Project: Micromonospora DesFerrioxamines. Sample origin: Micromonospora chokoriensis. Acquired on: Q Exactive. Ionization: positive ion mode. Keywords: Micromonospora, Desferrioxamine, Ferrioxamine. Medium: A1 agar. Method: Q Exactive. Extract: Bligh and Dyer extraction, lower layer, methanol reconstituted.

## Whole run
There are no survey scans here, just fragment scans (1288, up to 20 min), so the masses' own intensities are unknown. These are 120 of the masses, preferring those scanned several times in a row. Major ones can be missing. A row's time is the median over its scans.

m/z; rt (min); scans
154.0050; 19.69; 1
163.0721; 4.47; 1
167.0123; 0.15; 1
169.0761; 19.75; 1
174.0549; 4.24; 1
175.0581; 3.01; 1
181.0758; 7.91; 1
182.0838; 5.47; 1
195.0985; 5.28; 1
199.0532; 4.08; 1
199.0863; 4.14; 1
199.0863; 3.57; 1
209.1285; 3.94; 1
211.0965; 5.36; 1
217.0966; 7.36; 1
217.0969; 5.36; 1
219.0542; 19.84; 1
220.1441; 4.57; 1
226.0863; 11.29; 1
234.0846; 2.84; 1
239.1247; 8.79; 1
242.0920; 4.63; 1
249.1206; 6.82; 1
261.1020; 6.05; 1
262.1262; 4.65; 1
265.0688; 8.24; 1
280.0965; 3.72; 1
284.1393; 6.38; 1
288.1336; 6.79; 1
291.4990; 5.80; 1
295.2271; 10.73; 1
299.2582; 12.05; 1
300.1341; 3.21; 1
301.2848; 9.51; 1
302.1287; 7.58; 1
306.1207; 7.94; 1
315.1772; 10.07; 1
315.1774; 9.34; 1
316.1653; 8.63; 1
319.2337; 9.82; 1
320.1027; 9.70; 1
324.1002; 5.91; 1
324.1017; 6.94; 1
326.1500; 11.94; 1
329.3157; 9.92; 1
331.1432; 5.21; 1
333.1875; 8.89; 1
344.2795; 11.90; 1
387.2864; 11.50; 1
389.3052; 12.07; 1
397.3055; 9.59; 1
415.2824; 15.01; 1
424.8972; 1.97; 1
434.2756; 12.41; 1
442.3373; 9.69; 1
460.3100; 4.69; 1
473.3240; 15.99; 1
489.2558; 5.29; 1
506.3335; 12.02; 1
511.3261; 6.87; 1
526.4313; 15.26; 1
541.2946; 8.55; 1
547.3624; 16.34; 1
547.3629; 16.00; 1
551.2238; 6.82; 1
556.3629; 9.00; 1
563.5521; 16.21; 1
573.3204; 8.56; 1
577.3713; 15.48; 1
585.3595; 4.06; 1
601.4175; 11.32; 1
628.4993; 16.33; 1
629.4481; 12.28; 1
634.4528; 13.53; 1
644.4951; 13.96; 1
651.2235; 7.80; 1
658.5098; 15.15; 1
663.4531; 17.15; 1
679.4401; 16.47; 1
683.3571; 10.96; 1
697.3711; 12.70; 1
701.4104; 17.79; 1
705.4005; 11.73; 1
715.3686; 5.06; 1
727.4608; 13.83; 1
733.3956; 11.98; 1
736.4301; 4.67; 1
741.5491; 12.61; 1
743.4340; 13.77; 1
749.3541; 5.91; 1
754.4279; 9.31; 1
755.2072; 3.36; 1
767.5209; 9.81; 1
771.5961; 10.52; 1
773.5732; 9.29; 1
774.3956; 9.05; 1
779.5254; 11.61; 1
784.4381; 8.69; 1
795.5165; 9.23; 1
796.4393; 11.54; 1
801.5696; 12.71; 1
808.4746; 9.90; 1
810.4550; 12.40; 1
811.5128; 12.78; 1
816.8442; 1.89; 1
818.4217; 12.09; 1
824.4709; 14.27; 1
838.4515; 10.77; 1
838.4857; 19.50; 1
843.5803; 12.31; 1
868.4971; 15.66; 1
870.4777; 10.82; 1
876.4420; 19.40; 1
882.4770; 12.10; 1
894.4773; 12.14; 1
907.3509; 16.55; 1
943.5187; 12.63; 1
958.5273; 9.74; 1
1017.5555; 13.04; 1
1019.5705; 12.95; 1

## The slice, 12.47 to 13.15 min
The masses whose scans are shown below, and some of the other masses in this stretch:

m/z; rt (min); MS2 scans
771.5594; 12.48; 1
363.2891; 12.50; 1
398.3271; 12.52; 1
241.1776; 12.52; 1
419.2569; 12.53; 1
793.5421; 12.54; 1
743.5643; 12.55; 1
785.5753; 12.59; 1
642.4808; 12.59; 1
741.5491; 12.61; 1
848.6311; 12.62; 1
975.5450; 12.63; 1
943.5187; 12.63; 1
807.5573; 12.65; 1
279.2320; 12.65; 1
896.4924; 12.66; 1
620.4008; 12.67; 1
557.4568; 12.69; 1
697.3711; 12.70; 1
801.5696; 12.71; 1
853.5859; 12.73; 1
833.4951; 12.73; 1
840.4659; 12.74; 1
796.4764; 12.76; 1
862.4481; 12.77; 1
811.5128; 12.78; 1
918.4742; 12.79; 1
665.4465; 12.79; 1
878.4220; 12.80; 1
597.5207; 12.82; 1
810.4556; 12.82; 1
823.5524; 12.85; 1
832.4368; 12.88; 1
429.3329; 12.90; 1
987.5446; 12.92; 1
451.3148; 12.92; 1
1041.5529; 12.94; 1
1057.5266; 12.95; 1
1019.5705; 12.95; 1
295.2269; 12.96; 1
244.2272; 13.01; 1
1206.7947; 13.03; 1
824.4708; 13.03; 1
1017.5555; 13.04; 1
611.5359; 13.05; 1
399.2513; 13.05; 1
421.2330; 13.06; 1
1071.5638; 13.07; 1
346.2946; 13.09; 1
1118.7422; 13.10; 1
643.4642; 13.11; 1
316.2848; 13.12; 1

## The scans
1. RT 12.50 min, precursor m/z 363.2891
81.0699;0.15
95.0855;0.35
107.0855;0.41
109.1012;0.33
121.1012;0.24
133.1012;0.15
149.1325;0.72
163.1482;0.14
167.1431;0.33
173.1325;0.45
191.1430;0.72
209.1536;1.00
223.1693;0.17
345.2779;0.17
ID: Ion formula probably C23H39O3+.
Peaks:
81.0699: C6H9+
95.0855: C7H11+
107.0855: C8H11+
109.1012: C8H13+
121.1012: C9H13+
133.1012: C10H13+
149.1325: C11H17+
163.1482: C12H19+
167.1431: C11H19O+
173.1325: C13H17+
191.1430: C13H19O+
209.1536: C13H21O2+
223.1693: C14H23O2+
345.2779: C23H37O2+

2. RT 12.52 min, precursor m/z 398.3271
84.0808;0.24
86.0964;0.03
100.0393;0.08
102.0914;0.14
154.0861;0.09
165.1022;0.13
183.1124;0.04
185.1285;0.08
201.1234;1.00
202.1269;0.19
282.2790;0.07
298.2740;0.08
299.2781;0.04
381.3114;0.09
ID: Low-mass fragments fit 165.1022 C9H13N2O+, 102.0914 C5H12NO+, 100.0393 C4H6NO2+, 84.0808 C5H10N+. No confident formula. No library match.

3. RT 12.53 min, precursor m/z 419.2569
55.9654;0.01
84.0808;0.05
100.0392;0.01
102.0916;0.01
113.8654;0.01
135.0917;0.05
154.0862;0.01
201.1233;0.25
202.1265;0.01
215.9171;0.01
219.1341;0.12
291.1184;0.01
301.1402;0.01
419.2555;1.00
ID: Low-mass fragments fit 135.0917 C8H11N2+, 84.0808 C5H10N+. Formula candidates: C20H39N2O5S+ 0.27. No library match.

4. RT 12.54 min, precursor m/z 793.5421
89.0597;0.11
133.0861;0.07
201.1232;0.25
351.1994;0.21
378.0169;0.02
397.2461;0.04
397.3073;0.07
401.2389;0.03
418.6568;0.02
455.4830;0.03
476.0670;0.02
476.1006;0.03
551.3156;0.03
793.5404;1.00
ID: Low-mass fragments fit 133.0861 C6H13O3+, 89.0597 C4H9O2+. No confident formula. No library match.

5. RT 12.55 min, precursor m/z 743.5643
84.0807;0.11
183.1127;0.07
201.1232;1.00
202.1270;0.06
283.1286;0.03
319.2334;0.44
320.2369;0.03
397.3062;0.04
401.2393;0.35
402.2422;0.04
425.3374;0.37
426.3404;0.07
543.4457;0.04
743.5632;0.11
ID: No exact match. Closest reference: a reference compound, CCCCCCCCCCCCCC(=O)N(O)CCCCCNC(=O)CCC(=O)N(O)CCCCCNC(=O)CCC(=O)N(O)CCCCCN ([M+H]+ 729.5484), shifted by +14.0157 (+CH2). Formula C38H74N6O8, [M+H]+. Most simply one more CH2 (methylated form or homolog), position undetermined. The scaffold is a hypothesis.
Peaks:
183.1127: C9H15N2O2+
201.1232: C9H17N2O3+
401.2393: C18H33N4O6+
425.3374: C24H45N2O4+
743.5632: precursor

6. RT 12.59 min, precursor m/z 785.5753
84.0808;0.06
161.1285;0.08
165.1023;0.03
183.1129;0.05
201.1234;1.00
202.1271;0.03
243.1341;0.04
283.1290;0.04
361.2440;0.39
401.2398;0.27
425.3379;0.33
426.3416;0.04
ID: Low-mass fragments fit 161.1285 C7H17N2O2+, 84.0808 C5H10N+. No confident formula. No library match.

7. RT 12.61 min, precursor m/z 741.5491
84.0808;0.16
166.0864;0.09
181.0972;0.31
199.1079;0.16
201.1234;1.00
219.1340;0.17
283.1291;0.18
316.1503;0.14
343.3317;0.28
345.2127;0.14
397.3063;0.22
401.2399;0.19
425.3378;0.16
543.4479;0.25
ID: Low-mass fragments fit 84.0808 C5H10N+. No confident formula. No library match.

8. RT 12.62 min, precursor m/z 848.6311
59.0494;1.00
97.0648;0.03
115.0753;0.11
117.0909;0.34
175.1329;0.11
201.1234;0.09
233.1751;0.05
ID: Likely CC(O)COC(C)COC(C)COC(C)COC(C)COC(C)COC(C)COC(C)COC(C)COC(C)COC(C)COC(C)COC(C)COC(C)CO (C42H86O15, [M+NH4]+). Likely class: Organooxygen compounds.
Peaks:
59.0494: C3H7O+
115.0753: C6H11O2+
117.0909: C6H13O2+
175.1329: C9H19O3+
233.1751: C12H25O4+
Ranked candidates for C42H86O15 [M+NH4]+:
CC(O)COC(C)COC(C)COC(C)COC(C)COC(C)COC(C)COC(C)COC(C)COC(C)COC(C)COC(C)COC(C)COC(C)CO: 0.79
other: 0.21

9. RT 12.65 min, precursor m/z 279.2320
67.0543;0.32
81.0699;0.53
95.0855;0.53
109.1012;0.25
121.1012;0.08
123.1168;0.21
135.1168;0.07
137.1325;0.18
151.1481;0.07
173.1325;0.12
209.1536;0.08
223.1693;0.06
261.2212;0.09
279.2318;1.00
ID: Composition C18H31O2+; not identified further. Likely class: Fatty Acyls.
Peaks:
67.0543: C5H7+
81.0699: C6H9+
95.0855: C7H11+
109.1012: C8H13+
121.1012: C9H13+
123.1168: C9H15+
135.1168: C10H15+
137.1325: C10H17+
151.1481: C11H19+
209.1536: C13H21O2+
223.1693: C14H23O2+
261.2212: C18H29O+
279.2318: precursor

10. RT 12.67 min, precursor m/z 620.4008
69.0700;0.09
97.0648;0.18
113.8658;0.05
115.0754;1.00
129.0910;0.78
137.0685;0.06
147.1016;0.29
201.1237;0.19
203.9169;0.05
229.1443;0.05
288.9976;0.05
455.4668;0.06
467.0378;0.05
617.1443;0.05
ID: Low-mass fragments fit 147.1016 C7H15O3+, 129.0910 C7H13O2+, 115.0754 C6H11O2+, 97.0648 C6H9O+, 69.0700 C5H9+. No confident formula. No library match.

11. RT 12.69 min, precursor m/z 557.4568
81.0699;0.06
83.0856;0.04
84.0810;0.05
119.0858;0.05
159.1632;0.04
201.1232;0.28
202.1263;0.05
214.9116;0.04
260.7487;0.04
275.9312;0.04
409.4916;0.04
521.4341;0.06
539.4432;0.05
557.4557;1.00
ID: Losses from the precursor: 2 H2O to 521.4341. Low-mass fragments fit 119.0858 C9H11+, 84.0810 C5H10N+, 83.0856 C6H11+, 81.0699 C6H9+. No confident formula. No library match.

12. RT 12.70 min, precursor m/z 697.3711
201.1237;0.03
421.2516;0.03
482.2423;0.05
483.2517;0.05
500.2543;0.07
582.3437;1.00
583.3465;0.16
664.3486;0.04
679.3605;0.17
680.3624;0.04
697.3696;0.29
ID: Losses from the precursor: H2O to 679.3605. No confident formula. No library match.

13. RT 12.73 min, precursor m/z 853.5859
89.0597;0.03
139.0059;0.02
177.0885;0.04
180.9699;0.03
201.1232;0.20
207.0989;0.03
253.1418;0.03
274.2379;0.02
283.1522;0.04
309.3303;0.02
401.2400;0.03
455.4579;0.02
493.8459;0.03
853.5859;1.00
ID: Low-mass fragments fit 89.0597 C4H9O2+. No confident formula. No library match.

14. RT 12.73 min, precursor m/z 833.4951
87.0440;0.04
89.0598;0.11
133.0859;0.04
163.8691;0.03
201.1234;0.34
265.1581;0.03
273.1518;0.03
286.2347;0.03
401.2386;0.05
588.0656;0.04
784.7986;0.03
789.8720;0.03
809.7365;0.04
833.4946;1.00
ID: Low-mass fragments fit 89.0598 C4H9O2+, 87.0440 C4H7O2+. No confident formula. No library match.

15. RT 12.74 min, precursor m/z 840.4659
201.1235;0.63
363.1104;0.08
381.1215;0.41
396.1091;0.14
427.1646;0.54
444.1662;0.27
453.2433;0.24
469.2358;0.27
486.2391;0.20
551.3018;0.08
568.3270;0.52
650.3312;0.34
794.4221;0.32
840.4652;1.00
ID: Losses from the precursor: C2H6O to 794.4221. No confident formula. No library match.

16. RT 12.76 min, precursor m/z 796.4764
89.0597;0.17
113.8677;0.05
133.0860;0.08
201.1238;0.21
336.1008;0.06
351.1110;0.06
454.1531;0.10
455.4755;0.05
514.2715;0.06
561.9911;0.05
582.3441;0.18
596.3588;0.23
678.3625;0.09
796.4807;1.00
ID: Low-mass fragments fit 133.0860 C6H13O3+, 89.0597 C4H9O2+. No confident formula. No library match.

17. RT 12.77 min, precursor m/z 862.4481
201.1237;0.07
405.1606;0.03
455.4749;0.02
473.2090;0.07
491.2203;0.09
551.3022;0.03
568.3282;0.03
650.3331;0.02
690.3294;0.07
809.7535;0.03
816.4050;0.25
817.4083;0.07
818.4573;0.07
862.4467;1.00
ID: Losses from the precursor: CO2 to 818.4573, C2H6O to 816.4050. No confident formula. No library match.

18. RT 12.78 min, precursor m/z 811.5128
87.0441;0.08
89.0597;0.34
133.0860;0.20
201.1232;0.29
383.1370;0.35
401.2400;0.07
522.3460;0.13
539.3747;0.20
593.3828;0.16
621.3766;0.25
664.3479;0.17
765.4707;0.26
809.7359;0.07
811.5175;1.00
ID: Losses from the precursor: C2H6O to 765.4707. Low-mass fragments fit 133.0860 C6H13O3+, 89.0597 C4H9O2+, 87.0441 C4H7O2+. No confident formula. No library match.

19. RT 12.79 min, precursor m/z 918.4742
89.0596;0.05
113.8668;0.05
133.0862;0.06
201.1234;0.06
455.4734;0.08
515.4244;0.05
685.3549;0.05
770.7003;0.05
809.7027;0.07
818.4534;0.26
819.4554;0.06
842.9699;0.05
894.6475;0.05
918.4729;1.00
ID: Low-mass fragments fit 133.0862 C6H13O3+, 89.0596 C4H9O2+. No confident formula. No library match.

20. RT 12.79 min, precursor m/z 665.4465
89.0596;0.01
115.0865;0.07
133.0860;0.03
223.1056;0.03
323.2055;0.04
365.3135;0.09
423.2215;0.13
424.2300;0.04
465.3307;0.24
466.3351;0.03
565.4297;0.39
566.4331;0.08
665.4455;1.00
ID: Ion formula probably C33H62N4NaO8+. This ion alone may not settle the call.
Peaks:
115.0865: C5H11N2O+
223.1056: C9H16N2NaO3+
423.2215: C18H32N4NaO6+
424.2300: C20H35NNaO7+
665.4455: precursor

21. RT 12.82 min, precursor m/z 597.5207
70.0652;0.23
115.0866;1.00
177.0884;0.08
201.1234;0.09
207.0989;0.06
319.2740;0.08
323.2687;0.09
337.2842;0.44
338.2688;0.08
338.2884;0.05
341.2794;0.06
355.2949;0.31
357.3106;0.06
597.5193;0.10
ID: [M+H]+ of C35H68N2O5; a weak lead is 5-amino-2-(7-octadecanoyloxydodecanoylamino)pentanoic acid, CCCCCCCCCCCCCCCCCC(=O)OC(CCCCC)CCCCCC(=O)NC(CCCN)C(=O)O or something close to it. Likely class: Carboxylic acids and derivatives.
Peaks:
70.0652: C4H8N+
115.0866: C5H11N2O+
201.1234: C9H17N2O3+
319.2740: C20H35N2O+
323.2687: C19H35N2O2+
337.2842: C20H37N2O2+
338.2688: C20H36NO3+
341.2794: C19H37N2O3+
355.2949: C20H39N2O3+
357.3106: C20H41N2O3+
597.5193: precursor

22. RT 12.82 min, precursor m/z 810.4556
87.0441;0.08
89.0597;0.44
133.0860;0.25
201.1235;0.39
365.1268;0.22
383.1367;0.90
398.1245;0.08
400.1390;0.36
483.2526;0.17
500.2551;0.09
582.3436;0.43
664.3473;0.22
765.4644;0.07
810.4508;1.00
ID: Low-mass fragments fit 133.0860 C6H13O3+, 89.0597 C4H9O2+, 87.0441 C4H7O2+. No confident formula. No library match.

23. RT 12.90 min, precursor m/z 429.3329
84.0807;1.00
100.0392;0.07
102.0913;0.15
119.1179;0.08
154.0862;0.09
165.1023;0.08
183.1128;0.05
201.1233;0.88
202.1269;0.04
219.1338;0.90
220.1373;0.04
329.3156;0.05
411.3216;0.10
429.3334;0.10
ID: Formula only (level 4): C23H44N2O5, [M+H]+.
Peaks:
84.0807: C5H10N+
100.0392: C4H6NO2+
102.0913: C5H12NO+
119.1179: C5H15N2O+
154.0862: C8H12NO2+
165.1023: C9H13N2O+
183.1128: C9H15N2O2+
201.1233: C9H17N2O3+
219.1338: C9H19N2O4+
329.3156: C19H41N2O2+
411.3216: C23H43N2O4+
429.3334: precursor

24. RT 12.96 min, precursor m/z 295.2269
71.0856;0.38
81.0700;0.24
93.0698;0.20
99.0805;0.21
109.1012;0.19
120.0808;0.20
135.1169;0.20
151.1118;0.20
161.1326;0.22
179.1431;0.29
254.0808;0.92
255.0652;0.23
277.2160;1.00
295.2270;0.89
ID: Losses from the precursor: H2O to 277.2160. Low-mass fragments fit 161.1326 C12H17+, 151.1118 C10H15O+, 135.1169 C10H15+, 109.1012 C8H13+, 99.0805 C6H11O+, 93.0698 C7H9+, 81.0700 C6H9+, 71.0856 C5H11+. No confident formula. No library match.

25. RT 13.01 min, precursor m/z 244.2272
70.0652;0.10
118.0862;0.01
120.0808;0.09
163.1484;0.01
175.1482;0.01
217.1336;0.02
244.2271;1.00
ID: C14H30NO2+; most likely C14H29NO2 as [M+H]+. No structure assigned.

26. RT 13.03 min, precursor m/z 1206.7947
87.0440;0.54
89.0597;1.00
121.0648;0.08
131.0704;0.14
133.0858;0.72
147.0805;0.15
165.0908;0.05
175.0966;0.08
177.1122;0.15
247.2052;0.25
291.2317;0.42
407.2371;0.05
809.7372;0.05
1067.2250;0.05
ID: Tentatively CCCCCCCCCc1ccc(OCCOCCOCCOCCOCCOCCOCCOCCOCCOCCOCCOCCOCCOCCOCCOCCOCCOCCOCCOCCOCCOCCO)cc1 (C59H112O23, [M+NH4]+).
Peaks:
87.0440: C4H7O2+
89.0597: C4H9O2+
121.0648: C8H9O+
131.0704: C6H11O3+
133.0858: C6H13O3+
147.0805: C10H11O+
165.0908: C10H13O2+
175.0966: C8H15O4+
177.1122: C8H17O4+
247.2052: C17H27O+
291.2317: C19H31O2+
407.2371: C30H31O+
Ranked candidates for C59H112O23 [M+NH4]+:
CCCCCCCCCc1ccc(OCCOCCOCCOCCOCCOCCOCCOCCOCCOCCOCCOCCOCCOCCOCCOCCOCCOCCOCCOCCOCCOCCO)cc1: 0.68
other: 0.32

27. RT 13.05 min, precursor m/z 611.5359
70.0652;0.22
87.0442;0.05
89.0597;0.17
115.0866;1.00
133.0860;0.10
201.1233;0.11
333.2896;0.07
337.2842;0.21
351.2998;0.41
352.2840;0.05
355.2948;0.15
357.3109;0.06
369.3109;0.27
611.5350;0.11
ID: C36H71N2O5+; most likely C36H70N2O5 as [M+H]+. No structure assigned. Likely class: Carboxylic acids and derivatives.
Peaks:
70.0652: C4H8N+
87.0442: C4H7O2+
115.0866: C5H11N2O+
201.1233: C9H17N2O3+
333.2896: C21H37N2O+
337.2842: C20H37N2O2+
351.2998: C21H39N2O2+
352.2840: C21H38NO3+
355.2948: C20H39N2O3+
357.3109: C20H41N2O3+
369.3109: C21H41N2O3+
611.5350: precursor
Ranked candidates for C36H70N2O5 [M+H]+:
CCCCCCCCCCCCCCCC(=O)OC(CCCCCCC)CCCCCCC(=O)NC(CCCN)C(=O)O: 0.09
CCCCCCCCCCCCCC(CC(=O)NC(CCCN)C(=O)O)OC(=O)CCCCCCCCCCCC(C)C (in silico): 0.04
other: 0.87

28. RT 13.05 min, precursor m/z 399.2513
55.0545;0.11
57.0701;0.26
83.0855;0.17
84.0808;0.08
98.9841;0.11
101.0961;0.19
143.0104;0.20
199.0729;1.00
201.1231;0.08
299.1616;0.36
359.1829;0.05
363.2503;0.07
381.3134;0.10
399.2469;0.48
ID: C18H39O7P, seen as [M+H]+; assigned to Tri(butoxyethyl)phosphate, CCCCOCCOP(=O)(OCCOCCCC)OCCOCCCC. Likely class: Organic phosphoric acids and derivatives.
Peaks:
55.0545: C4H7+
57.0701: C4H9+
83.0855: C6H11+
98.9841: H4O4P+
101.0961: C6H13O+
143.0104: C2H8O5P+
199.0729: C6H16O5P+
299.1616: C12H28O6P+
399.2469: precursor
Ranked candidates for C18H39O7P [M+H]+:
Tri(butoxyethyl)phosphate, CCCCOCCOP(=O)(OCCOCCCC)OCCOCCCC: 0.94
other: 0.06

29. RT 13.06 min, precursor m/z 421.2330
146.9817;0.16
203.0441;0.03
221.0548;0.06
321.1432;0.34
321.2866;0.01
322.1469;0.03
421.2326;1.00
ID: Appears at about the same time as scan 28, and the two masses fit one molecule, C18H39O7P, as [M+H]+ there and [M+Na]+ here. That would make the ion C18H39NaO7P+.
Peaks:
146.9817: C2H5NaO4P+
203.0441: C6H13NaO4P+
221.0548: C6H15NaO5P+
321.1432: C12H27NaO6P+
421.2326: precursor
Ranked candidates for C18H39O7P [M+Na]+:
Tri(butoxyethyl)phosphate, CCCCOCCOP(=O)(OCCOCCCC)OCCOCCCC: 0.10
other: 0.90

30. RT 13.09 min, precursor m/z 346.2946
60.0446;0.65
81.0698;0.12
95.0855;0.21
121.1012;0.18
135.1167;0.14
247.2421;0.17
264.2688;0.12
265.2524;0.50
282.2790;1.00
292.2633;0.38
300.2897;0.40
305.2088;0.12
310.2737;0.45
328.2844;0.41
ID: [M+H]+ of C19H39NO4; a weak lead is N-[(2S,3S,4R)-1,3,4-trihydroxyoctadecan-2-yl]formamide, CCCCCCCCCCCCCCC(O)C(O)C(CO)NC=O or something close to it.
Peaks:
60.0446: C2H6NO+
81.0698: C6H9+
95.0855: C7H11+
121.1012: C9H13+
135.1167: C10H15+
247.2421: C18H31+
264.2688: C18H34N+
265.2524: C18H33O+
282.2790: C18H36NO+
292.2633: C19H34NO+
300.2897: C18H38NO2+
310.2737: C19H36NO2+
328.2844: C19H38NO3+
Ranked candidates for C19H39NO4 [M+H]+:
N-[(2S,3S,4R)-1,3,4-trihydroxyoctadecan-2-yl]formamide, CCCCCCCCCCCCCCC(O)C(O)C(CO)NC=O: 0.11
other: 0.89

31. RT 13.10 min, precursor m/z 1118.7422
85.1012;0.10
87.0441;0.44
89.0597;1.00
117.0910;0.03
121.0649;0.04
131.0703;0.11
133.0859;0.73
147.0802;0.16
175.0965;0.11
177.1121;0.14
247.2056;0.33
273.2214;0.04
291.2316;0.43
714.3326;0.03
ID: Low-mass fragments fit 133.0859 C6H13O3+, 131.0703 C6H11O3+, 89.0597 C4H9O2+, 87.0441 C4H7O2+, 85.1012 C6H13+. No confident formula. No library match.

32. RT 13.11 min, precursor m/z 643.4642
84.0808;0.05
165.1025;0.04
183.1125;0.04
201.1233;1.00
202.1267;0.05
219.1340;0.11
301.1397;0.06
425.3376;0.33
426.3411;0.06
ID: C33H63N4O8+; most likely C33H62N4O8 as [M+H]+. No structure assigned. Likely class: Fatty Acyls.
Peaks:
84.0808: C5H10N+
201.1233: C9H17N2O3+
219.1340: C9H19N2O4+
301.1397: C13H21N2O6+
425.3376: C24H45N2O4+
Ranked candidates for C33H62N4O8 [M+H]+:
CC(C)CCCCCCCCCCCC(=O)N(O)CCCCCNC(=O)CCC(=O)N(O)CCCCCNC(=O)CCC(=O)O (in silico): 0.16
other: 0.84

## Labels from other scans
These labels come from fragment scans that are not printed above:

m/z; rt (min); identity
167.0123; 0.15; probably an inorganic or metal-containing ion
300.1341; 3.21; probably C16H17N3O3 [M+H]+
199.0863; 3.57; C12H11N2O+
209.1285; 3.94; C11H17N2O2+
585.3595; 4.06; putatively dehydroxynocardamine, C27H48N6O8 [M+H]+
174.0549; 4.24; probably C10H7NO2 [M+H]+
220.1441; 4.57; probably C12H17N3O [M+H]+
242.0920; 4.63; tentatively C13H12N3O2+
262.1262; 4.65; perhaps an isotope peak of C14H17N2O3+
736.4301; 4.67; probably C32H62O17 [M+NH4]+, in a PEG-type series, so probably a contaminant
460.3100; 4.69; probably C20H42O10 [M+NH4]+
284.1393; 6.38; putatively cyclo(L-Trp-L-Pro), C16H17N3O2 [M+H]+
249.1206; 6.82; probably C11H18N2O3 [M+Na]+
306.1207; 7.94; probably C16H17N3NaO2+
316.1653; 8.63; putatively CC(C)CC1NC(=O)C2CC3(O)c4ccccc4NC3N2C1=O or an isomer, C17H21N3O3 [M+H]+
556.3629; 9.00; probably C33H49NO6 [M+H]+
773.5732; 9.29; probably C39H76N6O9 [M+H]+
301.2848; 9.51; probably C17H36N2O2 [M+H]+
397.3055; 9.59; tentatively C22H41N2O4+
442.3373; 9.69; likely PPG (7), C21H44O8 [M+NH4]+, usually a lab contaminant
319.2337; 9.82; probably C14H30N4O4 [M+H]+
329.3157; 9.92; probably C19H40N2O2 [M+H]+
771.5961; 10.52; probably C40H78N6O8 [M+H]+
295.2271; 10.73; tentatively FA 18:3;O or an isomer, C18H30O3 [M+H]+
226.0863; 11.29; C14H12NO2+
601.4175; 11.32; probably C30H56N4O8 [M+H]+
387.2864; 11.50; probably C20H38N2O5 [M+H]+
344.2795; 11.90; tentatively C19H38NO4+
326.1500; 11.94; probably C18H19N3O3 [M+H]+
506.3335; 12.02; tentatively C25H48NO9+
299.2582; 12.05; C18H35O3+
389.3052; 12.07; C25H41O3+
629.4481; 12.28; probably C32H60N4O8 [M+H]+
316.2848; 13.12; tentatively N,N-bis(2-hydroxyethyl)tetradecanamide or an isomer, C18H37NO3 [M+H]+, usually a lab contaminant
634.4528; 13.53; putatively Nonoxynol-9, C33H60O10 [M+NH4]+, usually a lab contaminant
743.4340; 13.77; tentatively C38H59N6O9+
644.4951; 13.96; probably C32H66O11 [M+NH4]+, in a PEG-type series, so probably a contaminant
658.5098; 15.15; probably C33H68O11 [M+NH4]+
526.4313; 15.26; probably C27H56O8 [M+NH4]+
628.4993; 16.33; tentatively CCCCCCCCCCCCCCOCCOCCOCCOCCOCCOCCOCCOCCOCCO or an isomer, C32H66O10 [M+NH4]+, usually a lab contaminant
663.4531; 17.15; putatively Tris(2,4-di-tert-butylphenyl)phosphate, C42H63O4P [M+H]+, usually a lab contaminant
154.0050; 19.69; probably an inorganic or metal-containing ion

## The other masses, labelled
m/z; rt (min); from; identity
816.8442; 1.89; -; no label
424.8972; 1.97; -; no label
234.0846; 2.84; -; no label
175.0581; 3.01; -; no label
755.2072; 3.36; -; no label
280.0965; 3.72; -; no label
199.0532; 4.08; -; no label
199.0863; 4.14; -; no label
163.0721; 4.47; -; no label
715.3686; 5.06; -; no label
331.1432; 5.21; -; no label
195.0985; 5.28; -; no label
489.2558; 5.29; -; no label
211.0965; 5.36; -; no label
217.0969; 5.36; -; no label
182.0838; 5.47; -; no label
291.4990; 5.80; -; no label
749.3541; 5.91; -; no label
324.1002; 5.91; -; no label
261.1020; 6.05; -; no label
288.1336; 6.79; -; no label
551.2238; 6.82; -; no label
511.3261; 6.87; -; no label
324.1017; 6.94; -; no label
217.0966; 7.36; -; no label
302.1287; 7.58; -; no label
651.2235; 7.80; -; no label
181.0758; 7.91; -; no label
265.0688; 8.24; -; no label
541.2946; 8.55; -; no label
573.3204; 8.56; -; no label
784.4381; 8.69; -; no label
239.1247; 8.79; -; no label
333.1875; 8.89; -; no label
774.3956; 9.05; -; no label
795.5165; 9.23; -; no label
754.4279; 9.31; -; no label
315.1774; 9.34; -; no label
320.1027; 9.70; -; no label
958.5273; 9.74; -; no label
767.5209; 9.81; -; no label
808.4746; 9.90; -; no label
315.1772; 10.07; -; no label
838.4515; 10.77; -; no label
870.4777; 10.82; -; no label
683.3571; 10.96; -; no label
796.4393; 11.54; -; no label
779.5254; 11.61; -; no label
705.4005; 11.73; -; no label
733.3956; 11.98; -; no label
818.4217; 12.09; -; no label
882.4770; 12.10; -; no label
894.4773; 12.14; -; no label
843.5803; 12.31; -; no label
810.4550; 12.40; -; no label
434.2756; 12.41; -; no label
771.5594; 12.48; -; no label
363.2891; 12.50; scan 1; tentatively C23H39O3+
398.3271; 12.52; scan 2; no label
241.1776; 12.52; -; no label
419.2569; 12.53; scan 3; no label
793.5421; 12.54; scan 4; no label
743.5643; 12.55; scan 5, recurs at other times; probably C38H74N6O8 [M+H]+ (perhaps background, or a peak's tail)
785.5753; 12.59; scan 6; no label
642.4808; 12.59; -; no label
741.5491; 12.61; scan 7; no label
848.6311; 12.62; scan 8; likely CC(O)COC(C)COC(C)COC(C)COC(C)COC(C)COC(C)COC(C)COC(C)COC(C)COC(C)COC(C)COC(C)COC(C)CO, C42H86O15 [M+NH4]+, usually a lab contaminant
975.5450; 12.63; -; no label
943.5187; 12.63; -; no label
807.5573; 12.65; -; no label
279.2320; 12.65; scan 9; C18H31O2+
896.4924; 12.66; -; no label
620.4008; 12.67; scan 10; no label
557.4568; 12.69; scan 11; no label
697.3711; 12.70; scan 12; no label
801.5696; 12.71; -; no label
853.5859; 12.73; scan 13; no label
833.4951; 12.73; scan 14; no label
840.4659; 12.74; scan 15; no label
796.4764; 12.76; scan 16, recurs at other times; no label (perhaps background, or a peak's tail)
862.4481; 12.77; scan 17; no label
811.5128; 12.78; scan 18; no label
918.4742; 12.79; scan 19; no label
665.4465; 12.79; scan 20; tentatively C33H62N4NaO8+
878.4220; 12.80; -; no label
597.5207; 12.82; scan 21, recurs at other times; tentatively 5-amino-2-(7-octadecanoyloxydodecanoylamino)pentanoic acid or an isomer, C35H68N2O5 [M+H]+ (perhaps background, or a peak's tail)
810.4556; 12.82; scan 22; no label
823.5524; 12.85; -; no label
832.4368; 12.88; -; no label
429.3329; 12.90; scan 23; probably C23H44N2O5 [M+H]+
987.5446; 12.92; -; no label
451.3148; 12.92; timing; probably [M+Na]+ of the molecule that gives 429.3329 (C23H44N2O5)
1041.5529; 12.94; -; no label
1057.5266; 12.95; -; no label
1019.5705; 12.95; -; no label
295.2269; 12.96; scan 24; no label
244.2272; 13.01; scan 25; probably C14H29NO2 [M+H]+
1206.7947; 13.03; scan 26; tentatively CCCCCCCCCc1ccc(OCCOCCOCCOCCOCCOCCOCCOCCOCCOCCOCCOCCOCCOCCOCCOCCOCCOCCOCCOCCOCCOCCO)cc1, C59H112O23 [M+NH4]+, usually a lab contaminant
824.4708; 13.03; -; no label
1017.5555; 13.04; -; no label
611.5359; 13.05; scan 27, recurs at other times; probably C36H70N2O5 [M+H]+ (perhaps background, or a peak's tail)
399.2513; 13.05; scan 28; Tri(butoxyethyl)phosphate, C18H39O7P [M+H]+, usually a lab contaminant
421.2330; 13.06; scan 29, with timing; probably [M+Na]+ of the molecule that gives 399.2513 (Tri(butoxyethyl)phosphate), usually a lab contaminant
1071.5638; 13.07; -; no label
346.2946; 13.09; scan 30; tentatively N-[(2S,3S,4R)-1,3,4-trihydroxyoctadecan-2-yl]formamide or an isomer, C19H39NO4 [M+H]+
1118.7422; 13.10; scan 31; no label
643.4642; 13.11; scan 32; probably C33H62N4O8 [M+H]+
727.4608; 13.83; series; likely an ethoxylated polymer, in a series with steps of C2H4O
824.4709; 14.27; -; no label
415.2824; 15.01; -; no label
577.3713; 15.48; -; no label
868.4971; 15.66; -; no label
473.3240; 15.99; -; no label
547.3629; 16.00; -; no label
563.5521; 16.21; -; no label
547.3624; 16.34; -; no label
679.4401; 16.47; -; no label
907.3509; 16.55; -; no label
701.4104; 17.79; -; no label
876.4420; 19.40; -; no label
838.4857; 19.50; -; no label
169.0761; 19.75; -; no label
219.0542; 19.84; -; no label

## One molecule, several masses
- At 12.90 min, 2 masses probably come from one molecule, C23H44N2O5: 429.3329 [M+H]+ and 451.3148 [M+Na]+.
- At 13.05 min, 2 masses probably come from one molecule, Tri(butoxyethyl)phosphate (C18H39O7P), usually a lab contaminant: 399.2513 [M+H]+ and 421.2330 [M+Na]+.